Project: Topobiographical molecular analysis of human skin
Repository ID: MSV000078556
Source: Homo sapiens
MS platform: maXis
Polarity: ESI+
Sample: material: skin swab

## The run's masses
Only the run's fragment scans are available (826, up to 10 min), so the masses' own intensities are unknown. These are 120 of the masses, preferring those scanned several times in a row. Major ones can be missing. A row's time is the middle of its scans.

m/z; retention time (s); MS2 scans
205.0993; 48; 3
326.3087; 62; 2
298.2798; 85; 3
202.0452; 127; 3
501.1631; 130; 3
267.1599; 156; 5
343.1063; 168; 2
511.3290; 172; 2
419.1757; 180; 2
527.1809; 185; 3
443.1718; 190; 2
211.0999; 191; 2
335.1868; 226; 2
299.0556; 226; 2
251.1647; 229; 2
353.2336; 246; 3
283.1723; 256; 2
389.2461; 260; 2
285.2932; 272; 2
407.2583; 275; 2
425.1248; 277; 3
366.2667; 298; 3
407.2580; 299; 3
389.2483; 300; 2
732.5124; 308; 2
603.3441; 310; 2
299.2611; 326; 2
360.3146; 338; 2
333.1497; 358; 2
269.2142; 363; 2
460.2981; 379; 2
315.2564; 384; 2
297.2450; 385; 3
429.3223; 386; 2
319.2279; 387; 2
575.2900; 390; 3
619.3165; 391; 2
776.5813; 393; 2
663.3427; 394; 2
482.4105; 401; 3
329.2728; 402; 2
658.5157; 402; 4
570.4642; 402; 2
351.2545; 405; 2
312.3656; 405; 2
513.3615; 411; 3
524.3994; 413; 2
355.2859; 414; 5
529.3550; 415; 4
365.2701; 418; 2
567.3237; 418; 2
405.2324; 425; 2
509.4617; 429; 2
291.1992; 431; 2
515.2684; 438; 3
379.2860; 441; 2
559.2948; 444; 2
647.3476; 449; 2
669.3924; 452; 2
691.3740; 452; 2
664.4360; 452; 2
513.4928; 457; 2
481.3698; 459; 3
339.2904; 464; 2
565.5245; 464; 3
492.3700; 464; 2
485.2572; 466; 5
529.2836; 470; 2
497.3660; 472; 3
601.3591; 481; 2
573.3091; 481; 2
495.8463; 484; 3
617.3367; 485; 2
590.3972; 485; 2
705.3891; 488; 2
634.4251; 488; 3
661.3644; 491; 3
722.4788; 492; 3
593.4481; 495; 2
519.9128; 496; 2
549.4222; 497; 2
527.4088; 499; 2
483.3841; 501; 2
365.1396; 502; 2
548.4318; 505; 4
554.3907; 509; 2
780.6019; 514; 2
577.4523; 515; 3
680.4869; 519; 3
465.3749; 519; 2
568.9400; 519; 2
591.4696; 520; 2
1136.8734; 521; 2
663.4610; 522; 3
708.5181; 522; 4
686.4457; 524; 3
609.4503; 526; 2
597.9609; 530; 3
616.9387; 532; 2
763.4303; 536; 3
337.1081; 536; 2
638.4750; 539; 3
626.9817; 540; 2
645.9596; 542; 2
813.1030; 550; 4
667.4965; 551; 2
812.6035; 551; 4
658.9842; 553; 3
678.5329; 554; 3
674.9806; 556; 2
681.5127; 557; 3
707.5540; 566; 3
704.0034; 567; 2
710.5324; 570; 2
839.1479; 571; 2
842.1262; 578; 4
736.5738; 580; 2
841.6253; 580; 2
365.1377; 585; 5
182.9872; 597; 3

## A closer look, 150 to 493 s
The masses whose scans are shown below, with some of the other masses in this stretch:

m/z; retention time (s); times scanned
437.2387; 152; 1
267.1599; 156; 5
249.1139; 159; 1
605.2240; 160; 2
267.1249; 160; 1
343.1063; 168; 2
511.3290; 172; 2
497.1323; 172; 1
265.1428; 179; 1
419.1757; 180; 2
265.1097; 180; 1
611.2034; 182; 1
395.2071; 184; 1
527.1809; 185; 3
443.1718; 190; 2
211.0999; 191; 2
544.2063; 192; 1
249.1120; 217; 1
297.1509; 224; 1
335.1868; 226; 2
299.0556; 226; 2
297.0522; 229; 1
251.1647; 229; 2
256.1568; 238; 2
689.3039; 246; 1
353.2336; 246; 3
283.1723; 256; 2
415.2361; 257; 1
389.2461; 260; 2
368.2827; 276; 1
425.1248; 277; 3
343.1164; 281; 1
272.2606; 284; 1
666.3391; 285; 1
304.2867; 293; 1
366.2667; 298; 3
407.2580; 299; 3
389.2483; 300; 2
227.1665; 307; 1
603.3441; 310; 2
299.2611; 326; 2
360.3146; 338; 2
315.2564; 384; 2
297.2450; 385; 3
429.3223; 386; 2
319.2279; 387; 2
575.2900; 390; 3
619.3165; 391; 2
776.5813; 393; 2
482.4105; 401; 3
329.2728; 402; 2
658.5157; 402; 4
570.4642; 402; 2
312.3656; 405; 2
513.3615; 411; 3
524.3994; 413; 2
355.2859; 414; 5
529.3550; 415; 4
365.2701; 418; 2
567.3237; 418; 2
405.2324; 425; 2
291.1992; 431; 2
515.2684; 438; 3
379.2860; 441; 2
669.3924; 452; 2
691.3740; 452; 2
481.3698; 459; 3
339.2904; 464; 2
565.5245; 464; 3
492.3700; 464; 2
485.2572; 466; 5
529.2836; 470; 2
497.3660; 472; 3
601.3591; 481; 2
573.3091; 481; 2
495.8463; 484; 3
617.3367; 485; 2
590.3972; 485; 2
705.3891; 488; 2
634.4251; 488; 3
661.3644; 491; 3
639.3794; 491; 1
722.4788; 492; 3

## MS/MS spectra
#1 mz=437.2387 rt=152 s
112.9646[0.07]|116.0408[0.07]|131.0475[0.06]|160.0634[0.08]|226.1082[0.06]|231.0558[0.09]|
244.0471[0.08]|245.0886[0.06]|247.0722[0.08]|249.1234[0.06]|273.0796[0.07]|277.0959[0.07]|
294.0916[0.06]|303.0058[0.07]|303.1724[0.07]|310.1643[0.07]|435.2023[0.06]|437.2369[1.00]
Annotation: Composition C18H38NaO10+; not identified further. Another ion of the same compound would help confirm this.

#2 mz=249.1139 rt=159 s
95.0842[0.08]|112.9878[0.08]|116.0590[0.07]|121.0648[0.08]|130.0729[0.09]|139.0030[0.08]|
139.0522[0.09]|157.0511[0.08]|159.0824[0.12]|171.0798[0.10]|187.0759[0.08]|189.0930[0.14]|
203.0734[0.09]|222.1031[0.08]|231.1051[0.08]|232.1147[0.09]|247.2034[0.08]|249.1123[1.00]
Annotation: Tentative composition C14H17O4+. This scan alone may not settle the call.

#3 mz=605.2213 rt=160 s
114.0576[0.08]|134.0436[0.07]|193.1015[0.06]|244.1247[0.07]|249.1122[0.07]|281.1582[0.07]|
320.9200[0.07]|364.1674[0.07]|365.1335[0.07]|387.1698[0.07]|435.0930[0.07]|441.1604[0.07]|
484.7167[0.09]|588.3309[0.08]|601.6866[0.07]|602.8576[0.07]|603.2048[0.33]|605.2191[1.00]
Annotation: Tentative composition C28H38NaO13+.
Possible structures for C28H38O13 [M+Na]+ (probability): Lyoniresinol 9'-glucoside, COc1cc(C2c3c(cc(OC)c(O)c3OC)CC(CO)C2COC2OC(CO)C(O)C(O)C2O)cc(OC)c1O 11% | something else 89%
Peaks: 605.2191: precursor | 435.0930: C20H19O11+ | 365.1335: C20H22NaO5+ | 281.1582: C12H25O7+ | 249.1122: C14H17O4+ | 193.1015: C15H13+

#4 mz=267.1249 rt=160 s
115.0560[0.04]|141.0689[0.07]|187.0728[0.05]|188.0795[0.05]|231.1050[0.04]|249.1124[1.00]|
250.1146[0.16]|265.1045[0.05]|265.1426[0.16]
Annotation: Tentative composition C14H19O5+. This scan alone may not settle the call.
Peaks: 249.1124: C14H17O4+ (H2O lost) | 187.0728: C12H11O2+ | 141.0689: C11H9+

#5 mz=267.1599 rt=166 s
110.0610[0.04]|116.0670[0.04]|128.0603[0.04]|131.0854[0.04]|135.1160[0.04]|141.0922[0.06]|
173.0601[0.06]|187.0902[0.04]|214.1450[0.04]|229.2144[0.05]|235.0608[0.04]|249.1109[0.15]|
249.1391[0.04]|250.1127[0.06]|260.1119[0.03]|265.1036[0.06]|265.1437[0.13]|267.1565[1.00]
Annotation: Tentative composition C15H23O4+. This scan alone may not settle the call.

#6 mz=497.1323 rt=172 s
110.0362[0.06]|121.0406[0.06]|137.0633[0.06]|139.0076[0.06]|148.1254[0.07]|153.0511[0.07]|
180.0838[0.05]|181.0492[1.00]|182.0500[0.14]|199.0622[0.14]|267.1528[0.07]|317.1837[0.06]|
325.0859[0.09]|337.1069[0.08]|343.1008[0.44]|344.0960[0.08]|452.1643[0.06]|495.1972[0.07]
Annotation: C22H25O13+; most likely C22H24O13 as [M+H]+. No structure assigned. This scan alone may not settle the call.
Peaks: 343.1008: C15H19O9+ (C7H6O4 lost) | 337.1069: C20H17O5+ | 181.0492: C9H9O4+

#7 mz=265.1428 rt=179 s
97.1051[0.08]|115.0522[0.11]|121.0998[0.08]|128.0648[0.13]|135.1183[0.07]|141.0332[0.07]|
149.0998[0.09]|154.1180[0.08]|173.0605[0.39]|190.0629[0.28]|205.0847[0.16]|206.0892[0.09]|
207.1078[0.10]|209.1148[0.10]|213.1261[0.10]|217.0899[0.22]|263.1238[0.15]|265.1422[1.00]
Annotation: Tentative composition C15H21O4+.

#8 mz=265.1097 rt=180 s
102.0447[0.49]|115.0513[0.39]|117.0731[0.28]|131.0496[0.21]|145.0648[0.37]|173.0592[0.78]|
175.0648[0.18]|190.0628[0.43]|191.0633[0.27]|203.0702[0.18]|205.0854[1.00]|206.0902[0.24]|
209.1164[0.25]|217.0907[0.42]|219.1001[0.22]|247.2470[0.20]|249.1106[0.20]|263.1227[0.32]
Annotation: Tentative composition C14H17O5+.

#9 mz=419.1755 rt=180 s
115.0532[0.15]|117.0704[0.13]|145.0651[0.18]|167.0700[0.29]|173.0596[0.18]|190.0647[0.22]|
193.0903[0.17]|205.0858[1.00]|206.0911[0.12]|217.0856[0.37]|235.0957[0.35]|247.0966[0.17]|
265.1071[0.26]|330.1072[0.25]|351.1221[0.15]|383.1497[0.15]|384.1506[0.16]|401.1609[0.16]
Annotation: Reads as metal adduct ion.

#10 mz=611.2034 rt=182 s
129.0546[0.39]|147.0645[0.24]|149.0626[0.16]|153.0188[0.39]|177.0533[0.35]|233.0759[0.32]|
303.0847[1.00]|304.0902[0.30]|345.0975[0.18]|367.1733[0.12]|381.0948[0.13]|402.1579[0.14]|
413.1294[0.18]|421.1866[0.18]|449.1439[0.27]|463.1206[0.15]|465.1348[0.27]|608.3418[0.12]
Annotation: C28H35O15+; most likely C28H34O15 as [M+H]+. No structure assigned.
Possible structures for C28H34O15 [M+H]+ (probability): Hesperidin, COc1ccc(C2CC(=O)c3c(O)cc(OC4OC(COC5OC(C)C(O)C(O)C5O)C(O)C(O)C4O)cc3O2)cc1O 10% | COc1ccc(C2CC(=O)c3c(O)cc(OC4OC(C)C(O)C(O)C4OC4OC(CO)C(O)C(O)C4O)cc3O2)cc1O 7% | Neohesperidin, COc1ccc(C2CC(=O)c3c(O)cc(OC4OC(CO)C(O)C(O)C4OC4OC(C)C(O)C(O)C4O)cc3O2)cc1O 5% | COc1cc(C2CC(=O)c3c(O)cc(OC4OC(CO)C(O)C(O)C4OC4OC(C)C(O)C(O)C4O)cc3O2)ccc1O 4% | something else 74%
Peaks: 465.1348: C22H25O11+ (C6H10O4 lost) | 463.1206: C22H23O11+ (C6H12O4 lost) | 449.1439: C22H25O10+ (C6H10O5 lost) | 413.1294: C15H25O13+ (C13H10O2 lost) | 367.1733: C19H27O7+ | 303.0847: C16H15O6+ | 177.0533: C10H9O3+ | 153.0188: C7H5O4+ | 147.0645: C6H11O4+ | 129.0546: C6H9O3+

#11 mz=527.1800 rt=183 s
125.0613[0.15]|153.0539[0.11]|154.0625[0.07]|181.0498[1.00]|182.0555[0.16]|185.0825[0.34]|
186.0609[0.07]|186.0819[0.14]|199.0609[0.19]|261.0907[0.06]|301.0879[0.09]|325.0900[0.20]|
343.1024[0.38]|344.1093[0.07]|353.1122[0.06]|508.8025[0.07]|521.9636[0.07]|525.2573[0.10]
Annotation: Tentative composition C24H31O13+.
Possible structures for C24H30O13 [M+H]+ (probability): COc1cc(C(=O)OCC2OC(Oc3cc(OC)c(OC)c(OC)c3)C(O)C(O)C2O)cc(OC)c1O 31% | something else 69%
Peaks: 343.1024: C15H19O9+ (C9H12O4 lost) | 325.0900: C15H17O8+ | 301.0879: C13H17O8+ | 261.0907: C18H13O2+ | 199.0609: C9H11O5+ | 181.0498: C9H9O4+ | 153.0539: C8H9O3+

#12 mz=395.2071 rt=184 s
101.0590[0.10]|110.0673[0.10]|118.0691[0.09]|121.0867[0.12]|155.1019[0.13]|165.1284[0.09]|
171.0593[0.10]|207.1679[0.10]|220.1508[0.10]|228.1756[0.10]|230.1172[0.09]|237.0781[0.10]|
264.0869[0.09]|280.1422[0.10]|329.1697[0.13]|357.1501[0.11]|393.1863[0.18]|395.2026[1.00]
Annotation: Tentative composition C19H32NaO7+. Another ion of the same compound would help confirm this.

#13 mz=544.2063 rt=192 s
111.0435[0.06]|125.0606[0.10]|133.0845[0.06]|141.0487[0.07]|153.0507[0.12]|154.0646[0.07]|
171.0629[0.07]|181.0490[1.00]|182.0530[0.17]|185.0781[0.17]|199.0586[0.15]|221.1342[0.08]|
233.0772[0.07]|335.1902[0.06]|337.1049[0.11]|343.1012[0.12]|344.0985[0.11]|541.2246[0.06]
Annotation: Tentative composition C24H34NO13+. This scan alone may not settle the call.
Possible structures for C24H30O13 [M+NH4]+ (probability): COc1cc(C(=O)OCC2OC(Oc3cc(OC)c(OC)c(OC)c3)C(O)C(O)C2O)cc(OC)c1O 15% | something else 85%
Peaks: 344.0985: C14H18NO9+ | 343.1012: C15H19O9+ | 233.0772: C13H13O4+ | 199.0586: C9H11O5+ | 185.0781: C9H13O4+ | 181.0490: C9H9O4+ | 171.0629: C8H11O4+ | 154.0646: C11H8N+ | 133.0845: C6H13O3+ | 125.0606: C7H9O2+ | 111.0435: C6H7O2+

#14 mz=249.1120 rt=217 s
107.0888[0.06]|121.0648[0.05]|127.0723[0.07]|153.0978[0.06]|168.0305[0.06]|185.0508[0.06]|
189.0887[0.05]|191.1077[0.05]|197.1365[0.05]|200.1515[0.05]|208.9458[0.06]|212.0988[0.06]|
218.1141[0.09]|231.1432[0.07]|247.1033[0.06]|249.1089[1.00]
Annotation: Composition C12H18NaO4+; not identified further. Another ion of the same compound would help confirm this.

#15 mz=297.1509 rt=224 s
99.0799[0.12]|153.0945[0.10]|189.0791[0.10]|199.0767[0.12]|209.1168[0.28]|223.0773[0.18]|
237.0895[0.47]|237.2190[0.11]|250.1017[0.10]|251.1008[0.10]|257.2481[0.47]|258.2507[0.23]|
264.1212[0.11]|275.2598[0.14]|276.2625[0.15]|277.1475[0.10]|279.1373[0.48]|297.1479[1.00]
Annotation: Tentative composition C19H21O3+.

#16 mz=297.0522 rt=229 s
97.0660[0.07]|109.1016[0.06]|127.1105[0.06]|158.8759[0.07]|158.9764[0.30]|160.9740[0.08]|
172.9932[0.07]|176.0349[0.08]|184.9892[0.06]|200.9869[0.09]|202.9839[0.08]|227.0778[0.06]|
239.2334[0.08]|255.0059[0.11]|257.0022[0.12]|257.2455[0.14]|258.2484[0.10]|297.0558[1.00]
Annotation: Tentative composition C14H15Cl2N2O+. This scan alone may not settle the call.

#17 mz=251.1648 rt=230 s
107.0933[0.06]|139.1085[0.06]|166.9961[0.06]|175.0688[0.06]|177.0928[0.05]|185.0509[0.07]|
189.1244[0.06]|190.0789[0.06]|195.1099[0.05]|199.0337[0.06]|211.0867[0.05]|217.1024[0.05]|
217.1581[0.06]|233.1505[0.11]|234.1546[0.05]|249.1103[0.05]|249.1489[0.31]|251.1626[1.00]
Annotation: Tentative composition C15H23O3+. This scan alone may not settle the call.

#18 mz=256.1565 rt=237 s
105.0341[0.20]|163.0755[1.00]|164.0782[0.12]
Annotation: C13H22NO4+; most likely C13H18O4 as [M+NH4]+. No structure assigned. This scan alone may not settle the call.
Peaks: 163.0755: C10H11O2+ | 105.0341: C7H5O+

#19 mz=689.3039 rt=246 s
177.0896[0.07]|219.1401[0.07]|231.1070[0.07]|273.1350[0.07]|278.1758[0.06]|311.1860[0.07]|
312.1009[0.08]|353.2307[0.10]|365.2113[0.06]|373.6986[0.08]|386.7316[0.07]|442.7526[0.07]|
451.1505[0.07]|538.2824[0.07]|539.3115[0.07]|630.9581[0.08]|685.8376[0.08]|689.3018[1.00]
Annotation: Tentative composition C30H50NaO16+. Another ion of the same compound would help confirm this.

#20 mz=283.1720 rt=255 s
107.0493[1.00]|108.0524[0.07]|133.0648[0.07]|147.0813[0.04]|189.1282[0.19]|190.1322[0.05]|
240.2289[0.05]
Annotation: Tentative composition C19H23O2+.
Peaks: 189.1282: C13H17O+ (C6H6O lost) | 147.0813: C10H11O+ (C9H12O lost) | 133.0648: C9H9O+ (C10H14O lost) | 107.0493: C7H7O+ (C12H16O lost)

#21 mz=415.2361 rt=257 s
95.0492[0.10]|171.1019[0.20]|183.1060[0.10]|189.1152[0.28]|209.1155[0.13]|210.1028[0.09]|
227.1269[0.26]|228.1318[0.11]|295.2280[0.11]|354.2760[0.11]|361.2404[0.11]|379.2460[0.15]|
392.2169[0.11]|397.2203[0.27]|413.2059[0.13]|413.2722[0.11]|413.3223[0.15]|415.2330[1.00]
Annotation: Tentative composition C21H35O8+. May be an in-source fragment.

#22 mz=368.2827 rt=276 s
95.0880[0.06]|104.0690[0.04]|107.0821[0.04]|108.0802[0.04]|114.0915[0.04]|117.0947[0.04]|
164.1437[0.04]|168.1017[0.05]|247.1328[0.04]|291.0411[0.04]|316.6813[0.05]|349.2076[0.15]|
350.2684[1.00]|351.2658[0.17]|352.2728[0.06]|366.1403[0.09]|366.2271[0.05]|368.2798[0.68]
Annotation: Tentative composition C21H38NO4+.
Peaks: 368.2798: precursor | 350.2684: C21H36NO3+ (H2O lost) | 168.1017: C9H14NO2+ | 164.1437: C11H18N+ | 114.0915: C6H12NO+ | 108.0802: C7H10N+ | 104.0690: C4H10NO2+

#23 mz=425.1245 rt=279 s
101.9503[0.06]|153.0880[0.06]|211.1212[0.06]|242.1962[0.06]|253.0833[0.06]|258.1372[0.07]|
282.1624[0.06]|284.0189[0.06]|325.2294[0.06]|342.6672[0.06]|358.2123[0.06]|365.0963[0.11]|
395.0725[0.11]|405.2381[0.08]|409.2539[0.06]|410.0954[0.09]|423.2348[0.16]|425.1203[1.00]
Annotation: Tentative composition C21H22NaO8+. This scan alone may not settle the call.

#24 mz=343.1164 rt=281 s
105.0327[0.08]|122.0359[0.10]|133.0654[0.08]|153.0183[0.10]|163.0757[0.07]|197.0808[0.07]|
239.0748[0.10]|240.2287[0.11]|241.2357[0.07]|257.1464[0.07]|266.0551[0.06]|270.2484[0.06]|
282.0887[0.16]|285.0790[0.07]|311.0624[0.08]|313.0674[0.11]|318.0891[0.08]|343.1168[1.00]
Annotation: Tentative composition C19H19O6+.

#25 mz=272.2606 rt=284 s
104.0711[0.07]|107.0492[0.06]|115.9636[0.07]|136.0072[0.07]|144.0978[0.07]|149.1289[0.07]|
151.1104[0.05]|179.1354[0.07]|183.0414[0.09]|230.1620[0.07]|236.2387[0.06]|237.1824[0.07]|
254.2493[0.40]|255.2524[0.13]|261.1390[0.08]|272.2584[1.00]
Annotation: Tentative composition C16H34NO2+.

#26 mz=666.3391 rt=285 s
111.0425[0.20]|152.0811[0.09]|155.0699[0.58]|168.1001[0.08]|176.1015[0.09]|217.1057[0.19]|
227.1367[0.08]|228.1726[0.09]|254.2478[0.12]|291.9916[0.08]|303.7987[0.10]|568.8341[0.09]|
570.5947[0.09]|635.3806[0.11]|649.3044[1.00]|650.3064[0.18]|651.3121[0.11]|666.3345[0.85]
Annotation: C30H52NO15+; most likely C30H48O15 as [M+NH4]+. No structure assigned. This scan alone may not settle the call.
Possible structures for C30H48O15 [M+NH4]+ (probability): O=C1CCCCC(=O)OCCOCCOC(=O)CCCCC(=O)OCCOCCOC(=O)CCCCC(=O)OCCOCCO1 (in silico) 15% | something else 85%
Peaks: 666.3345: precursor | 649.3044: C30H49O15+ (NH3 lost) | 291.9916: C8H6NO11+ | 254.2478: C16H32NO+ | 228.1726: C16H22N+ | 217.1057: C10H17O5+ | 168.1001: C9H14NO2+ | 155.0699: C8H11O3+ | 111.0425: C6H7O2+

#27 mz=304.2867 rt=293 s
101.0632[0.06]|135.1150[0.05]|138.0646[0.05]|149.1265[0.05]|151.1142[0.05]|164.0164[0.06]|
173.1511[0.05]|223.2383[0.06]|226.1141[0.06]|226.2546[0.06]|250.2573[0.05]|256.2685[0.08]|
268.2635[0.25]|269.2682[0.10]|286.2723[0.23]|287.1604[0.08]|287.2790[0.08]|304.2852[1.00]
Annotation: Tentative composition C17H38NO3+.

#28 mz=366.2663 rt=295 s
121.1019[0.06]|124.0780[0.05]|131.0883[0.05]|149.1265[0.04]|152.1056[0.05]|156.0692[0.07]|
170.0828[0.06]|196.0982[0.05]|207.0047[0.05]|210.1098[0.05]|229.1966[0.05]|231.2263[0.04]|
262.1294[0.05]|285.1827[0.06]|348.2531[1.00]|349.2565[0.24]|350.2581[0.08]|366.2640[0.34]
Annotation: Tentative composition C21H36NO4+. This scan alone may not settle the call.
Peaks: 366.2640: precursor | 348.2531: C21H34NO3+ (H2O lost) | 285.1827: C19H25O2+ | 210.1098: C11H16NO3+ (C10H20O lost) | 152.1056: C9H14NO+ | 121.1019: C9H13+

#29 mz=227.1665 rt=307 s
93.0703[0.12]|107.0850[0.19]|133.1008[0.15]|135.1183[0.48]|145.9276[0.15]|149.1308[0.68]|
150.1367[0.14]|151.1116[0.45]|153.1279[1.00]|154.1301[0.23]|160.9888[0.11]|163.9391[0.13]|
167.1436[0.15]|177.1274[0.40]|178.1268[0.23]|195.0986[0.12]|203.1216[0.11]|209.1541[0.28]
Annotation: Tentatively Methyl dihydrojasmonate, CCCCCC1C(=O)CCC1CC(=O)OC or a related isomer (C13H22O3, [M+H]+).
Possible structures for C13H22O3 [M+H]+ (probability): Methyl dihydrojasmonate, CCCCCC1C(=O)CCC1CC(=O)OC 11% | something else 89%
Peaks: 209.1541: C13H21O2+ (H2O lost) | 177.1274: C12H17O+ | 167.1436: C11H19O+ (C2H4O2 lost) | 153.1279: C10H17O+ (C3H6O2 lost) | 151.1116: C10H15O+ (C3H8O2 lost) | 149.1308: C11H17+ (C2H6O3 lost) | 133.1008: C10H13+ | 107.0850: C8H11+ (C5H12O3 lost) | 93.0703: C7H9+ (C6H14O3 lost)

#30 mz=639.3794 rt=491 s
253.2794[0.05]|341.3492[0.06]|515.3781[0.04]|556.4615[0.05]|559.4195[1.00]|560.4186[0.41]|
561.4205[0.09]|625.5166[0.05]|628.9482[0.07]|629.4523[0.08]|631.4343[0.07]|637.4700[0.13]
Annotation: Tentative composition C29H60NaO11S+. This scan alone may not settle the call.
Possible structures for C29H60O11S [M+Na]+ (probability): CCCCCCCCCCCCCCCOCCOCCOCCOCCOCCOCCOCCOS(=O)(=O)O (in silico) 13% | something else 87%
Peaks: 559.4195: C29H60NaO8+ (SO3 lost)

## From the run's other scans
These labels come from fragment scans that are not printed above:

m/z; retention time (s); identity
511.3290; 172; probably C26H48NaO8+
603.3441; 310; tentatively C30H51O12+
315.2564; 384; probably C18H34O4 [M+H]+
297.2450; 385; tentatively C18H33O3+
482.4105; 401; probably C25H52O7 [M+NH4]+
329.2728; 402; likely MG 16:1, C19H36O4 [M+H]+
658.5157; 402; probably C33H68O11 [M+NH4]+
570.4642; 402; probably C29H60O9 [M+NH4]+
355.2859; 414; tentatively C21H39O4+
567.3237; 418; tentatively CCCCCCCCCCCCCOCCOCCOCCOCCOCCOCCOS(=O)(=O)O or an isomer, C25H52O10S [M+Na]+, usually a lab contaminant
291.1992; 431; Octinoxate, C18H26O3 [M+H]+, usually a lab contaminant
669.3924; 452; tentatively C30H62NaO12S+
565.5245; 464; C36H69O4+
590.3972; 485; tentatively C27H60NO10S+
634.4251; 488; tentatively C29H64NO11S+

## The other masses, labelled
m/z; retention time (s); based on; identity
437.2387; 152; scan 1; probably C18H38NaO10+
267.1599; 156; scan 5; tentatively C15H23O4+
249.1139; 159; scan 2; tentatively C14H17O4+
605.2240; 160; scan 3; tentatively C28H38NaO13+
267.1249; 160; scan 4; tentatively C14H19O5+
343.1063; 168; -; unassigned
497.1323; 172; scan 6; probably C22H24O13 [M+H]+
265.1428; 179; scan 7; tentatively C15H21O4+
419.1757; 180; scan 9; probably a metal adduct ion
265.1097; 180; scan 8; tentatively C14H17O5+
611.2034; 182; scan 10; probably C28H34O15 [M+H]+
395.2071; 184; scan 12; tentatively C19H32NaO7+
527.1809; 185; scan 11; tentatively C24H31O13+
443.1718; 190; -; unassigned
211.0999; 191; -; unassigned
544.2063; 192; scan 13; tentatively C24H34NO13+
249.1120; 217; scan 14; probably C12H18NaO4+
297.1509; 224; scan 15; tentatively C19H21O3+
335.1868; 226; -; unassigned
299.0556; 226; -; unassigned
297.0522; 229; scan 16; tentatively C14H15Cl2N2O+
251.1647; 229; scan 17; tentatively C15H23O3+
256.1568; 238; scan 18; probably C13H18O4 [M+NH4]+
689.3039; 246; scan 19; tentatively C30H50NaO16+
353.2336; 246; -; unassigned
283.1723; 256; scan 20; tentatively C19H23O2+
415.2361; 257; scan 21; tentatively C21H35O8+
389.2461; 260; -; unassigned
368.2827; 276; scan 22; tentatively C21H38NO4+
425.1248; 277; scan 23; tentatively C21H22NaO8+
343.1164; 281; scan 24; tentatively C19H19O6+
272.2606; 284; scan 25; tentatively C16H34NO2+
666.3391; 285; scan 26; probably C30H48O15 [M+NH4]+
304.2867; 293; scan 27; tentatively C17H38NO3+
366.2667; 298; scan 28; tentatively C21H36NO4+
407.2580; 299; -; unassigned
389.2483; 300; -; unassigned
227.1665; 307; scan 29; tentatively Methyl dihydrojasmonate or an isomer, C13H22O3 [M+H]+
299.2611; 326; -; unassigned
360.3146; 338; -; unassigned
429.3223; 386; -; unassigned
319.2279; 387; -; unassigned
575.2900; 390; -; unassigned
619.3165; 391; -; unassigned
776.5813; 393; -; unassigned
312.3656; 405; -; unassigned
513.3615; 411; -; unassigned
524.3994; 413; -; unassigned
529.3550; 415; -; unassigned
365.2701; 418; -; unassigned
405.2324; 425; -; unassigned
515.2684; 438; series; likely a PEG-type polymer or detergent, one of a series 44.026 Da apart in neutral mass
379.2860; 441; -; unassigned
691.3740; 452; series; likely a PEG-type polymer or detergent, one of a series 44.026 Da apart in neutral mass
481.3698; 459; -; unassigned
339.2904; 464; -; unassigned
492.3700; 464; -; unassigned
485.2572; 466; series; likely a PEG-type polymer or detergent, one of a series 44.026 Da apart in neutral mass
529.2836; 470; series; likely a PEG-type polymer or detergent, one of a series 44.026 Da apart in neutral mass
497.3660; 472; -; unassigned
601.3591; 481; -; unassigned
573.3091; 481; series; likely a PEG-type polymer or detergent, one of a series 44.026 Da apart in neutral mass
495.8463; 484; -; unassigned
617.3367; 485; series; likely a PEG-type polymer or detergent, one of a series 44.026 Da apart in neutral mass
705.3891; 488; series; likely a PEG-type polymer or detergent, one of a series 44.026 Da apart in neutral mass
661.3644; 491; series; likely a PEG-type polymer or detergent, one of a series 44.026 Da apart in neutral mass
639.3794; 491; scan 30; tentatively C29H60NaO11S+
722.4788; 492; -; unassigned